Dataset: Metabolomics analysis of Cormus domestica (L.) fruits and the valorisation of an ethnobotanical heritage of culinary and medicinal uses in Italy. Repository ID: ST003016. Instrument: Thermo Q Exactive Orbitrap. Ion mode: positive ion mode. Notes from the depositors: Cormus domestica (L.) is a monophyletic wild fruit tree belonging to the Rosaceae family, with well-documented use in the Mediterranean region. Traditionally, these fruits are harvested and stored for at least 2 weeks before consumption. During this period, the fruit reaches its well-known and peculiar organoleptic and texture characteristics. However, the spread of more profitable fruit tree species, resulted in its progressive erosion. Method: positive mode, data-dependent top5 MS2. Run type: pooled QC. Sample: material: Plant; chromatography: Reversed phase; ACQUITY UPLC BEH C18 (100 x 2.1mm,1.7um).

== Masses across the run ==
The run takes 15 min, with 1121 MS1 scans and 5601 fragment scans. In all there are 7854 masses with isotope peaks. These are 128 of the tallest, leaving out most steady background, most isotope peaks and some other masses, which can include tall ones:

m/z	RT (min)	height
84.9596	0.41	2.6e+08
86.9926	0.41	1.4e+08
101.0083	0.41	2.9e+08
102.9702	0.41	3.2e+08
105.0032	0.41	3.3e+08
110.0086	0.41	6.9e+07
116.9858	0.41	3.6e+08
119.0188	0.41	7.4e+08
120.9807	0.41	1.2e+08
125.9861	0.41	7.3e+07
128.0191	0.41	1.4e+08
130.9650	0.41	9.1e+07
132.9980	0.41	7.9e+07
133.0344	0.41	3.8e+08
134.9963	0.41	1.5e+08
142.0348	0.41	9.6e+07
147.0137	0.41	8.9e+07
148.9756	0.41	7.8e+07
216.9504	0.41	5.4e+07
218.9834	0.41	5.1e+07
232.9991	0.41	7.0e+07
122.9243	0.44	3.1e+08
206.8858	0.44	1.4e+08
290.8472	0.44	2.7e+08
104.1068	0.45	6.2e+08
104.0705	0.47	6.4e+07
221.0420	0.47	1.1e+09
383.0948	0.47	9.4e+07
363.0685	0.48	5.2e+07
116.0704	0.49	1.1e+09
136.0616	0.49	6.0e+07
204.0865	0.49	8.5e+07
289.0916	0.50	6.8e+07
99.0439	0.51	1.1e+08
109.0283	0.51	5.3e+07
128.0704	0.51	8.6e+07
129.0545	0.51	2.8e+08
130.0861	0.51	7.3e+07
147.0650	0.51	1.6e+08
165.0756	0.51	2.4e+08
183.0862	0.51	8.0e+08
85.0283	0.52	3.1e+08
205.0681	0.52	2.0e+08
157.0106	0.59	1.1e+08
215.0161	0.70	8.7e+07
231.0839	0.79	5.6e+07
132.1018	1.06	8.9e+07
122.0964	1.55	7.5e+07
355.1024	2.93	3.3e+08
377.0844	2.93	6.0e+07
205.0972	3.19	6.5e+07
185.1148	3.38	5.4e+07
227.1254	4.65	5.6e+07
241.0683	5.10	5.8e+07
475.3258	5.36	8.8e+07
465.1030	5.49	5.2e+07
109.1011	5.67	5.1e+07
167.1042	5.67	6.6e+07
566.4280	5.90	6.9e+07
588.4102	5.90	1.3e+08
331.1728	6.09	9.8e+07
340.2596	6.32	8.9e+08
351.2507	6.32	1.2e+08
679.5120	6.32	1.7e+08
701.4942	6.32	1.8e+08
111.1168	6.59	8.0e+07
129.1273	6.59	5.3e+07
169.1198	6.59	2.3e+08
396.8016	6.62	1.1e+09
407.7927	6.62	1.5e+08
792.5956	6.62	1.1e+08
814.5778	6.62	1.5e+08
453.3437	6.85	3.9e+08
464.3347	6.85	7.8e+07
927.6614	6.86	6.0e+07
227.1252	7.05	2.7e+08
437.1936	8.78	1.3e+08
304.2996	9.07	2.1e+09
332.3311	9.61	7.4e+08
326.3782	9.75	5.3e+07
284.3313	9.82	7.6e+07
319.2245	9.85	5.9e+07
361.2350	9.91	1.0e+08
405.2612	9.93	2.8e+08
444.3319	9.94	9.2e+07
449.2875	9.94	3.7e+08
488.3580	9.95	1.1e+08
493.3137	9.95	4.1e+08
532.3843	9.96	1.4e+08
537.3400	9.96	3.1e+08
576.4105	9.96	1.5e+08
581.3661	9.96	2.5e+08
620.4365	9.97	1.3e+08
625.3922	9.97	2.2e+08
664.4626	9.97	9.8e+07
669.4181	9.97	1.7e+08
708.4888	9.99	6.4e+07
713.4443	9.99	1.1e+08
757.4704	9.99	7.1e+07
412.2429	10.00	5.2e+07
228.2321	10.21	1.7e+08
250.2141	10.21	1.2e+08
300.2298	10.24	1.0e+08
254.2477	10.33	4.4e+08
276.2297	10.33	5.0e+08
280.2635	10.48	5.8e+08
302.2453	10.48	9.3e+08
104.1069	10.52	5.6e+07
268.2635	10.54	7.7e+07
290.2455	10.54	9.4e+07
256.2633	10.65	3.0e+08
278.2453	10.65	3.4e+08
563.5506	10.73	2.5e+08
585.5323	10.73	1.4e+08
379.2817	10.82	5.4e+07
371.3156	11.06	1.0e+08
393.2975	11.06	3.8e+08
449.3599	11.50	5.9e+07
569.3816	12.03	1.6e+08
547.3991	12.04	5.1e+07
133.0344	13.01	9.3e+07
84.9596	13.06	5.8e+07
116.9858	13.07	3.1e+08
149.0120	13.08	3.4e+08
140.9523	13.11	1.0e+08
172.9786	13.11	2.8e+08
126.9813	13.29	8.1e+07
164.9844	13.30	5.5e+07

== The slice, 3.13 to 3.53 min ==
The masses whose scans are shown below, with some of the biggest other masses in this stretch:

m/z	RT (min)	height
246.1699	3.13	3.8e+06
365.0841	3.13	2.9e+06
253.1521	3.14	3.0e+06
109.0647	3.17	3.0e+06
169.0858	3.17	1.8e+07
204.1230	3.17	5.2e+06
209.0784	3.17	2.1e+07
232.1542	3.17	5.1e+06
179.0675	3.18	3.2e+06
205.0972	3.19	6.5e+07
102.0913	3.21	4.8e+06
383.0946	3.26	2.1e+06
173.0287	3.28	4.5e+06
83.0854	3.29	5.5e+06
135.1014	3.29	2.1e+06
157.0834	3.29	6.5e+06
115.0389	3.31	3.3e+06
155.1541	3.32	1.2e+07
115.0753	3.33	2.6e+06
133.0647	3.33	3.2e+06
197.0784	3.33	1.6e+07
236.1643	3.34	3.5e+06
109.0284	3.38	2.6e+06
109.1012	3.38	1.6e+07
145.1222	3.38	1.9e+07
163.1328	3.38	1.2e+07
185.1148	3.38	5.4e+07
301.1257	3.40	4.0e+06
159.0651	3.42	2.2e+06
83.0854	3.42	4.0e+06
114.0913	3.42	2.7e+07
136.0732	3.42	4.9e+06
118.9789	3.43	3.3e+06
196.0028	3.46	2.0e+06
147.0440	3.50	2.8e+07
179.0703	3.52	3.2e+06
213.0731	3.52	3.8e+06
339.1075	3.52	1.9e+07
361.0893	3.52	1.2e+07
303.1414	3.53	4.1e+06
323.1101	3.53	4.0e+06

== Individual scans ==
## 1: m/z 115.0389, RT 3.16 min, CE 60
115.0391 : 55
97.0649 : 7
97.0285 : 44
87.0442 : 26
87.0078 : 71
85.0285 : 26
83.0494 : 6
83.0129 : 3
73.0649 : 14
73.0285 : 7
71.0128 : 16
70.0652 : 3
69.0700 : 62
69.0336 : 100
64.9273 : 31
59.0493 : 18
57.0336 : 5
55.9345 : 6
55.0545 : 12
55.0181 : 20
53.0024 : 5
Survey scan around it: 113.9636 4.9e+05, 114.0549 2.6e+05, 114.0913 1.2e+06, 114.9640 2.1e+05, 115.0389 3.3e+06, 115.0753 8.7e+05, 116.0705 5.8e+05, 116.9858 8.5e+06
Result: C5H7O3+; most likely C5H6O3 as [M+H]+. No structure assigned. Estimated probability 0.96.
Structure candidates for C5H6O3 [M+H]+, most likely first:
  20% CC1=C(O)C(=O)CO1
  10% 3,4-dihydrodioxepin-5-one, O=C1C=COOCC1
  5% 2H-pyran-4,5-diol, OC1=CCOC=C1O
  5% 2,7-dioxabicyclo[4.1.0]heptan-5-one, O=C1CCOC2OC12
  60% something else
Fragment ions:
  m/z 115.0391 precursor
  m/z 97.0285 C5H5O2+ loss of H2O
  m/z 87.0442 C4H7O2+ loss of CO
  m/z 87.0078 C3H3O3+ loss of C2H4
  m/z 85.0285 C4H5O2+ loss of CH2O
  m/z 73.0285 C3H5O2+ loss of C2H2O
  m/z 71.0128 C3H3O2+ loss of C2H4O
  m/z 69.0336 C4H5O+ loss of CH2O2
  m/z 59.0493 C3H7O+ loss of C2O2
  m/z 57.0336 C3H5O+ loss of C2H2O2
  m/z 55.0181 C3H3O+ loss of C2H4O2
  m/z 53.0024 C3HO+ loss of C2H6O2

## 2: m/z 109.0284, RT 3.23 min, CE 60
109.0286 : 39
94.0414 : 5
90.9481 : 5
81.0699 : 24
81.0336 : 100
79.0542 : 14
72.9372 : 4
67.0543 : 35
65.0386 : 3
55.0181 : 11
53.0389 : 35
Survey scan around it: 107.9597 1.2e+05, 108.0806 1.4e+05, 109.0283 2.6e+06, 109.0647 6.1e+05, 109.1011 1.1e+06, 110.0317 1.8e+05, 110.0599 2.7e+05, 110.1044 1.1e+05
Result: Composition C6H5O2+; not identified further. Estimated probability 1.00.
Structure candidates, most likely first:
  43% 5-Hydroxymethyl-2-furancarboxaldehyde, O=Cc1ccc(CO)o1 as [M+H-H2O]+
  4% 1,4-benzoquinone, O=C1C=CC(=O)C=C1 as [M+H]+
  53% something else
Fragment ions:
  m/z 109.0286 precursor
  m/z 81.0336 C5H5O+ loss of CO
  m/z 55.0181 C3H3O+ loss of C3H2O
  m/z 53.0389 C4H5+ loss of C2O2

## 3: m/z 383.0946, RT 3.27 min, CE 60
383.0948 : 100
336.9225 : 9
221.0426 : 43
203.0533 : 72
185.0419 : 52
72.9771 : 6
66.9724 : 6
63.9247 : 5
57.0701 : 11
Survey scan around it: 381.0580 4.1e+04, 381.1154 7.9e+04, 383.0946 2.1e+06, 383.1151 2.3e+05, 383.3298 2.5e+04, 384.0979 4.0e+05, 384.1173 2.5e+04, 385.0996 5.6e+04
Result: C15H20NaO10+; most likely C15H20O10 as [M+Na]+. No structure assigned. Estimated probability 0.97.
Structure candidates for C15H20O10 [M+Na]+, most likely first:
  12% O=C(O)C(Cc1ccc(O)c(O)c1)OC1OC(CO)C(O)C(O)C1O
  88% something else
Fragment ions:
  m/z 383.0948 precursor
  m/z 221.0426 C9H10NaO5+
  m/z 203.0533 C6H12NaO6+
  m/z 185.0419 C6H10NaO5+
  m/z 57.0701 C4H9+

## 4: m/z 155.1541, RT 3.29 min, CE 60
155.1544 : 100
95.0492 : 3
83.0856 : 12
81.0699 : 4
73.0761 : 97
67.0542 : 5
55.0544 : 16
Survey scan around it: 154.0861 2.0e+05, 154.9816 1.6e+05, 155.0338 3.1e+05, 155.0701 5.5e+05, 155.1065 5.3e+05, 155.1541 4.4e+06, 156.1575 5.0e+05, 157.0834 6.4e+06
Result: Composition C9H19N2+; not identified further. Estimated probability 0.99.
Fragment ions:
  m/z 155.1544 precursor
  m/z 83.0856 C6H11+ loss of C3H8N2
  m/z 73.0761 C3H9N2+ loss of C6H10
  m/z 67.0542 C5H7+ loss of C4H12N2
  m/z 55.0544 C4H7+

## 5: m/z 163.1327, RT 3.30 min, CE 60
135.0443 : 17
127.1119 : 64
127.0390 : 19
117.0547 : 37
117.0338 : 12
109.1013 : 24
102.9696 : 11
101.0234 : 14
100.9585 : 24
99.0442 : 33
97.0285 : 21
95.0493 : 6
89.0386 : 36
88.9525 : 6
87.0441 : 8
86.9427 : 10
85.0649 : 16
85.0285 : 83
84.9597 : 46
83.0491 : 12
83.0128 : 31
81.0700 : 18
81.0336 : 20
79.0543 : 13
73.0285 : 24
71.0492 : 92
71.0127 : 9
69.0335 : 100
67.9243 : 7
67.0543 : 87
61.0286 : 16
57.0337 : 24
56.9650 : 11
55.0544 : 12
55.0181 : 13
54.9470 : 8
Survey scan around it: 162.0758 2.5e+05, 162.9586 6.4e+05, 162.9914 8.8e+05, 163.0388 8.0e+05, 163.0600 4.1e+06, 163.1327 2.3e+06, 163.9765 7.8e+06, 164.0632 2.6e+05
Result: C8H19O3+; most likely C8H18O3 as [M+H]+. No structure assigned. Estimated probability 0.99.
Fragment ions:
  m/z 127.1119 C8H15O+ loss of 2 H2O
  m/z 109.1013 C8H13+ loss of 3 H2O
  m/z 87.0441 C4H7O2+
  m/z 85.0649 C5H9O+
  m/z 83.0491 C5H7O+
  m/z 81.0700 C6H9+
  m/z 79.0543 C6H7+
  m/z 73.0285 C3H5O2+
  m/z 71.0492 C4H7O+
  m/z 69.0335 C4H5O+
  m/z 67.0543 C5H7+
  m/z 61.0286 C2H5O2+
  m/z 57.0337 C3H5O+
  m/z 55.0544 C4H7+
  m/z 55.0181 C3H3O+

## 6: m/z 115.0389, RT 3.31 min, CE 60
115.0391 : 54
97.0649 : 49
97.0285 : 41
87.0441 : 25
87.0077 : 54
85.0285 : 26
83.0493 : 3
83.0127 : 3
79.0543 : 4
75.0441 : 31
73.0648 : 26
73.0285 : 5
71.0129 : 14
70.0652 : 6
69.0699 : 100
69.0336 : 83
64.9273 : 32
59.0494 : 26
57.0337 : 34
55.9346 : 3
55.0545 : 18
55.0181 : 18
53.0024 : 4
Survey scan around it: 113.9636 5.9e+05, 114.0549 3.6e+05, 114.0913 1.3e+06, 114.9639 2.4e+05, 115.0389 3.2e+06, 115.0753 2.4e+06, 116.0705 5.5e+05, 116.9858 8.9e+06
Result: C5H7O3+; most likely C5H6O3 as [M+H]+. No structure assigned. Estimated probability 0.94.
Structure candidates for C5H6O3 [M+H]+, most likely first:
  20% CC1=C(O)C(=O)CO1
  10% 3,4-dihydrodioxepin-5-one, O=C1C=COOCC1
  5% 2H-pyran-4,5-diol, OC1=CCOC=C1O
  5% 2,7-dioxabicyclo[4.1.0]heptan-5-one, O=C1CCOC2OC12
  60% something else
Fragment ions:
  m/z 115.0391 precursor
  m/z 97.0285 C5H5O2+ loss of H2O
  m/z 87.0441 C4H7O2+ loss of CO
  m/z 87.0077 C3H3O3+ loss of C2H4
  m/z 85.0285 C4H5O2+ loss of CH2O
  m/z 73.0285 C3H5O2+ loss of C2H2O
  m/z 71.0129 C3H3O2+ loss of C2H4O
  m/z 69.0336 C4H5O+ loss of CH2O2
  m/z 59.0494 C3H7O+ loss of C2O2
  m/z 57.0337 C3H5O+ loss of C2H2O2
  m/z 55.0181 C3H3O+ loss of C2H4O2

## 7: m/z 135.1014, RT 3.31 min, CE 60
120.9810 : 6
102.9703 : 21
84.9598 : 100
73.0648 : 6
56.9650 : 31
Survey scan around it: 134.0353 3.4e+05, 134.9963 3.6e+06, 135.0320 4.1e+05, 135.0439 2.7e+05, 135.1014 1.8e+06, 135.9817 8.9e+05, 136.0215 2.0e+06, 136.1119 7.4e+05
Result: Best ion formula, uncertain: C6H15O3+. Much of the strong signal is not assigned to this ion. The spectrum may be mixed.

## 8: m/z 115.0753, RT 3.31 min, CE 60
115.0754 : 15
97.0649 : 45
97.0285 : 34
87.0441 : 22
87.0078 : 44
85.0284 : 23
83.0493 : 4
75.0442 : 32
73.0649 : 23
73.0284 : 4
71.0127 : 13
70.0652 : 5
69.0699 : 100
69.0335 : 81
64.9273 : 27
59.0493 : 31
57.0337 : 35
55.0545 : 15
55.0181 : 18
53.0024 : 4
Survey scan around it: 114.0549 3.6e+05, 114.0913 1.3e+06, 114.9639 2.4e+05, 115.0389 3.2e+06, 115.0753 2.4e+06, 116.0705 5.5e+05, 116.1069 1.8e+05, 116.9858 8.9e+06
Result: Composition C6H11O2+; not identified further. Estimated probability 1.00.
Fragment ions:
  m/z 115.0754 precursor
  m/z 97.0649 C6H9O+ loss of H2O
  m/z 87.0441 C4H7O2+ loss of C2H4
  m/z 85.0284 C4H5O2+ loss of C2H6
  m/z 83.0493 C5H7O+ loss of CH4O
  m/z 75.0442 C3H7O2+ loss of C3H4
  m/z 73.0649 C4H9O+ loss of C2H2O
  m/z 73.0284 C3H5O2+ loss of C3H6
  m/z 71.0127 C3H3O2+ loss of C3H8
  m/z 69.0699 C5H9+ loss of CH2O2
  m/z 69.0335 C4H5O+ loss of C2H6O
  m/z 59.0493 C3H7O+ loss of C3H4O
  m/z 57.0337 C3H5O+ loss of C3H6O
  m/z 55.0545 C4H7+ loss of C2H4O2
  m/z 55.0181 C3H3O+ loss of C3H8O

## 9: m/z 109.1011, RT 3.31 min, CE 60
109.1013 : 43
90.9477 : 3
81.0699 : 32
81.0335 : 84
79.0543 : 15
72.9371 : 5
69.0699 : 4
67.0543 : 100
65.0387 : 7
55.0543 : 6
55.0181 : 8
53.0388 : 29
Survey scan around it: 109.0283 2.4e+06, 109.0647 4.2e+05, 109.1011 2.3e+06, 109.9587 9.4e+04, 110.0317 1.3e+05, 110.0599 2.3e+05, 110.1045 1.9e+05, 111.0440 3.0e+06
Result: Composition C8H13+; not identified further. Estimated probability 1.00.
Fragment ions:
  m/z 109.1013 precursor
  m/z 81.0699 C6H9+ loss of C2H4
  m/z 79.0543 C6H7+ loss of C2H6
  m/z 67.0543 C5H7+ loss of C3H6
  m/z 65.0387 C5H5+ loss of C3H8
  m/z 55.0543 C4H7+ loss of C4H6
  m/z 53.0388 C4H5+ loss of C4H8

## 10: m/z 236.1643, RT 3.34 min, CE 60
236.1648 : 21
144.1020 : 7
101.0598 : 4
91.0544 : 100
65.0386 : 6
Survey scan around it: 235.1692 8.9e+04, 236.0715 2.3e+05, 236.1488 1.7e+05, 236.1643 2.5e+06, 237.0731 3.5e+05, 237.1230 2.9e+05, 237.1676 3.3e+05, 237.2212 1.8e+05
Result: C14H22NO2+; most likely C14H22NO2 as [M]+. No structure assigned. Estimated probability 0.71.
Structure candidates for C14H22NO2 [M]+, most likely first:
  17% C[N+](C)(CCCCC(=O)O)Cc1ccccc1 (in silico)
  83% something else
Fragment ions:
  m/z 236.1648 precursor
  m/z 144.1020 C7H14NO2+ loss of C7H8
  m/z 91.0544 C7H7+
  m/z 65.0386 C5H5+

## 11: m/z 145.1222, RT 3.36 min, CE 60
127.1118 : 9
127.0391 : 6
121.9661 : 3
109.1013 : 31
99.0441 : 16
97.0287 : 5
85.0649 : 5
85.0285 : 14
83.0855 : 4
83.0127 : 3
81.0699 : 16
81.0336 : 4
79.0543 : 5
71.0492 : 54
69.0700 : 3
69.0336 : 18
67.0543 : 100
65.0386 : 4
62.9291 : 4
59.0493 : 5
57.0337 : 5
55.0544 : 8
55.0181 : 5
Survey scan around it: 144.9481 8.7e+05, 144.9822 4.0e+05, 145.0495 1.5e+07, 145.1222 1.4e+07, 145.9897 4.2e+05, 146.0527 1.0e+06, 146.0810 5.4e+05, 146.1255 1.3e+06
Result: Comes out with scan 5, and the two masses fit one molecule, C8H18O3, as [M+H]+ there and [M+H-H2O]+ here. That would make the ion C8H17O2+.
Fragment ions:
  m/z 127.1118 C8H15O+ loss of H2O
  m/z 109.1013 C8H13+ loss of 2 H2O
  m/z 85.0649 C5H9O+ loss of C3H8O
  m/z 83.0855 C6H11+ loss of C2H6O2
  m/z 81.0699 C6H9+
  m/z 79.0543 C6H7+
  m/z 71.0492 C4H7O+ loss of C4H10O
  m/z 69.0336 C4H5O+
  m/z 67.0543 C5H7+
  m/z 65.0386 C5H5+
  m/z 59.0493 C3H7O+ loss of C5H10O
  m/z 57.0337 C3H5O+ loss of C5H12O
  m/z 55.0544 C4H7+ loss of C4H10O2
  m/z 55.0181 C3H3O+

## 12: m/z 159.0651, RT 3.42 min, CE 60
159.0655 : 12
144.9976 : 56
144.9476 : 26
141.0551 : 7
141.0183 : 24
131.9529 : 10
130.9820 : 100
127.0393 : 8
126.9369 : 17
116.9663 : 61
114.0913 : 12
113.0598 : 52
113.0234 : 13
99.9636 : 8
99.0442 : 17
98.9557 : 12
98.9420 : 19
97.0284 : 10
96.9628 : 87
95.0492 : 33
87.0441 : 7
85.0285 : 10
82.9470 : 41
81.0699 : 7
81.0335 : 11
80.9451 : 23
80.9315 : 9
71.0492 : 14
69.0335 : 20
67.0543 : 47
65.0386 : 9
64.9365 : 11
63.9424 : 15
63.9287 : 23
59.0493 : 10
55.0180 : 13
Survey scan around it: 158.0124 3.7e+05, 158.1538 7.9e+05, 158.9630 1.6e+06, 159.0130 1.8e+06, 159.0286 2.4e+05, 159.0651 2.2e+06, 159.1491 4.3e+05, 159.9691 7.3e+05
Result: Best ion formula, uncertain: C7H11O4+. Much of the strong signal is not assigned to this ion. The spectrum may be mixed.

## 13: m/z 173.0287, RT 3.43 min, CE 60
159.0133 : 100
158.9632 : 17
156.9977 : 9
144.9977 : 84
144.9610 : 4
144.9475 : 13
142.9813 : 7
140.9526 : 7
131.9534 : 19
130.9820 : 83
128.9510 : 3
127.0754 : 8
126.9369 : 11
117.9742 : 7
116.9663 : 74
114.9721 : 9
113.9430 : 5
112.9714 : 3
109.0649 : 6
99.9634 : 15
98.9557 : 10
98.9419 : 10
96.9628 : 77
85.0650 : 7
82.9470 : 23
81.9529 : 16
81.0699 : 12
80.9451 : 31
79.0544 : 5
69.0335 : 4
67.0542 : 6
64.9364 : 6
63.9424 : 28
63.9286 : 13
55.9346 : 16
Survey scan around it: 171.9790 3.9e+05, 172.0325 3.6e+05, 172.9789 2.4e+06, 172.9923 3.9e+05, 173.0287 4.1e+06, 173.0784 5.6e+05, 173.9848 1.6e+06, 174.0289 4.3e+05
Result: Likely inorganic or metal-containing ion. Estimated probability 0.80. The spectrum may be mixed.

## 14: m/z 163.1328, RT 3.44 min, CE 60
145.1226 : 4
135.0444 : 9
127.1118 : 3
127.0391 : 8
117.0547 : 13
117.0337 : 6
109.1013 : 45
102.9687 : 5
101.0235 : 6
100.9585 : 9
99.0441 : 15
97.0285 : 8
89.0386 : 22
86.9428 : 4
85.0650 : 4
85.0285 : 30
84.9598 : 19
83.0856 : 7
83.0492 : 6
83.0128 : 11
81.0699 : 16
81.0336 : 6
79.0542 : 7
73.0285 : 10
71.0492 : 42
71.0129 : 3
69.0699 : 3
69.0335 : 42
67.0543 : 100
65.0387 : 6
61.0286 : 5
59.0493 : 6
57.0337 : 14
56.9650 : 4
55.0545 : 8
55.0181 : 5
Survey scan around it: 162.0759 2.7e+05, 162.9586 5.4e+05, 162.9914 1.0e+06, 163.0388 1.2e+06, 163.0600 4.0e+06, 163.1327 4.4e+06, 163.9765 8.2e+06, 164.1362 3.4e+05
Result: C8H19O3+; most likely C8H18O3 as [M+H]+. No structure assigned. Estimated probability 0.99.
Fragment ions:
  m/z 145.1226 C8H17O2+ loss of H2O
  m/z 109.1013 C8H13+ loss of 3 H2O
  m/z 83.0856 C6H11+
  m/z 83.0492 C5H7O+
  m/z 81.0699 C6H9+
  m/z 79.0542 C6H7+
  m/z 73.0285 C3H5O2+
  m/z 71.0492 C4H7O+
  m/z 69.0335 C4H5O+
  m/z 67.0543 C5H7+
  m/z 65.0387 C5H5+
  m/z 61.0286 C2H5O2+
  m/z 59.0493 C3H7O+
  m/z 57.0337 C3H5O+
  m/z 55.0545 C4H7+
  m/z 55.0181 C3H3O+

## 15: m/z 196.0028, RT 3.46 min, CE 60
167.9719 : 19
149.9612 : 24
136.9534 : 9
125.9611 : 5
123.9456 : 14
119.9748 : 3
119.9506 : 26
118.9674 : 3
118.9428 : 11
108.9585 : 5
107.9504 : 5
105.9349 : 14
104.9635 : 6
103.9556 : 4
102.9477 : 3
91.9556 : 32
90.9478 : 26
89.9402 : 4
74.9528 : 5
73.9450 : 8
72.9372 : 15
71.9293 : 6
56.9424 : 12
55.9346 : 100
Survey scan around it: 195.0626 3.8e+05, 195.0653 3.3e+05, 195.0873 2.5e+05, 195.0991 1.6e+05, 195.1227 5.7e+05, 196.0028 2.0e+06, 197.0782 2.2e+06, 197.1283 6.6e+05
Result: Likely inorganic or metal-containing ion. Estimated probability 0.80.

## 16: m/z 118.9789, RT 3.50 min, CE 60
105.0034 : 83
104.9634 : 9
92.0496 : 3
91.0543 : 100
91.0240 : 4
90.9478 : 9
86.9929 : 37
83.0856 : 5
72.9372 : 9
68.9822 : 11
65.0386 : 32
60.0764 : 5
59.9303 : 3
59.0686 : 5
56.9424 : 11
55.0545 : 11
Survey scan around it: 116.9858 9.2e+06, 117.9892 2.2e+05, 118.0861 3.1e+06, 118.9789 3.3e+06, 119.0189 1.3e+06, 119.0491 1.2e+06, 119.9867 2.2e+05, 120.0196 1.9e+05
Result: No formula scored well. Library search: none. The spectrum may be mixed.

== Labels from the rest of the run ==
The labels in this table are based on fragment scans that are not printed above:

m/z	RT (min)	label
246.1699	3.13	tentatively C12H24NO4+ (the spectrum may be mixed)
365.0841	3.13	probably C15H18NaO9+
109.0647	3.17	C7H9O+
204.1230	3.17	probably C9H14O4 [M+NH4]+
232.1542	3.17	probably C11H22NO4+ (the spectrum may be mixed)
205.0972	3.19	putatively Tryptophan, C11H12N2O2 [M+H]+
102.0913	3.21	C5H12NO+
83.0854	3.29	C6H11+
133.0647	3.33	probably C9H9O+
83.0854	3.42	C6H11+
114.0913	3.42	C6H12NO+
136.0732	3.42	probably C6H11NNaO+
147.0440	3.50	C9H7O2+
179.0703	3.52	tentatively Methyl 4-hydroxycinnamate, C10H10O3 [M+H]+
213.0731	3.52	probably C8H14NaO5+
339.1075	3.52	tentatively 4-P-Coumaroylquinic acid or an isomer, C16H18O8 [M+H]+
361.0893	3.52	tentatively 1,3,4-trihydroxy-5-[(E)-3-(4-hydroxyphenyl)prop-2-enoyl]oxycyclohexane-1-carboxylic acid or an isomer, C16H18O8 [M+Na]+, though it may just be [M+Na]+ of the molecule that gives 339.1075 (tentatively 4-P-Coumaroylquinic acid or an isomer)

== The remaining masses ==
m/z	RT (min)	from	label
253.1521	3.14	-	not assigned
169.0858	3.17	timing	probably [M+H-H2O]+ of the molecule that gives 204.1230 (C9H14O4)
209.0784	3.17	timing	probably [M+Na]+ of the molecule that gives 204.1230 (C9H14O4)
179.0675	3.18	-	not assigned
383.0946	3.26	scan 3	probably C15H20O10 [M+Na]+
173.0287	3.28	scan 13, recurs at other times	probably an inorganic or metal-containing ion (perhaps background, or a peak's tail)
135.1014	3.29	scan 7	tentatively C6H15O3+ (the spectrum may be mixed)
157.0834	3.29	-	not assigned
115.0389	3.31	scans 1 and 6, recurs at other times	probably C5H6O3 [M+H]+ (perhaps background, or a peak's tail)
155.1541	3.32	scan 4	C9H19N2+
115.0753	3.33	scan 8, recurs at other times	C6H11O2+ (perhaps background, or a peak's tail)
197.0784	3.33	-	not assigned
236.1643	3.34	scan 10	probably C14H22NO2 [M]+
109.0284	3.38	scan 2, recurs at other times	C6H5O2+ (perhaps background, or a peak's tail)
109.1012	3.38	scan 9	C8H13+
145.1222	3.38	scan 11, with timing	probably [M+H-H2O]+ of the molecule that gives 163.1328 (C8H18O3)
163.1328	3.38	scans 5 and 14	probably C8H18O3 [M+H]+
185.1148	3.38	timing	probably [M+Na]+ of the molecule that gives 163.1328 (C8H18O3)
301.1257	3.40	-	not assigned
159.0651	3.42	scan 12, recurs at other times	tentatively C7H11O4+ (the spectrum may be mixed) (perhaps background, or a peak's tail)
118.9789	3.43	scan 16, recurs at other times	not assigned (perhaps background, or a peak's tail)
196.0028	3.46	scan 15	probably an inorganic or metal-containing ion
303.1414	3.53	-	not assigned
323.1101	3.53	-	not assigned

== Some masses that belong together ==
- At 3.17 min, 3 masses probably come from one molecule, C9H14O4: 204.1230 [M+NH4]+, 209.0784 [M+Na]+ and 169.0858 [M+H-H2O]+.
- At 3.38 min, 3 masses probably come from one molecule, C8H18O3: 163.1328 [M+H]+, 185.1148 [M+Na]+ and 145.1222 [M+H-H2O]+.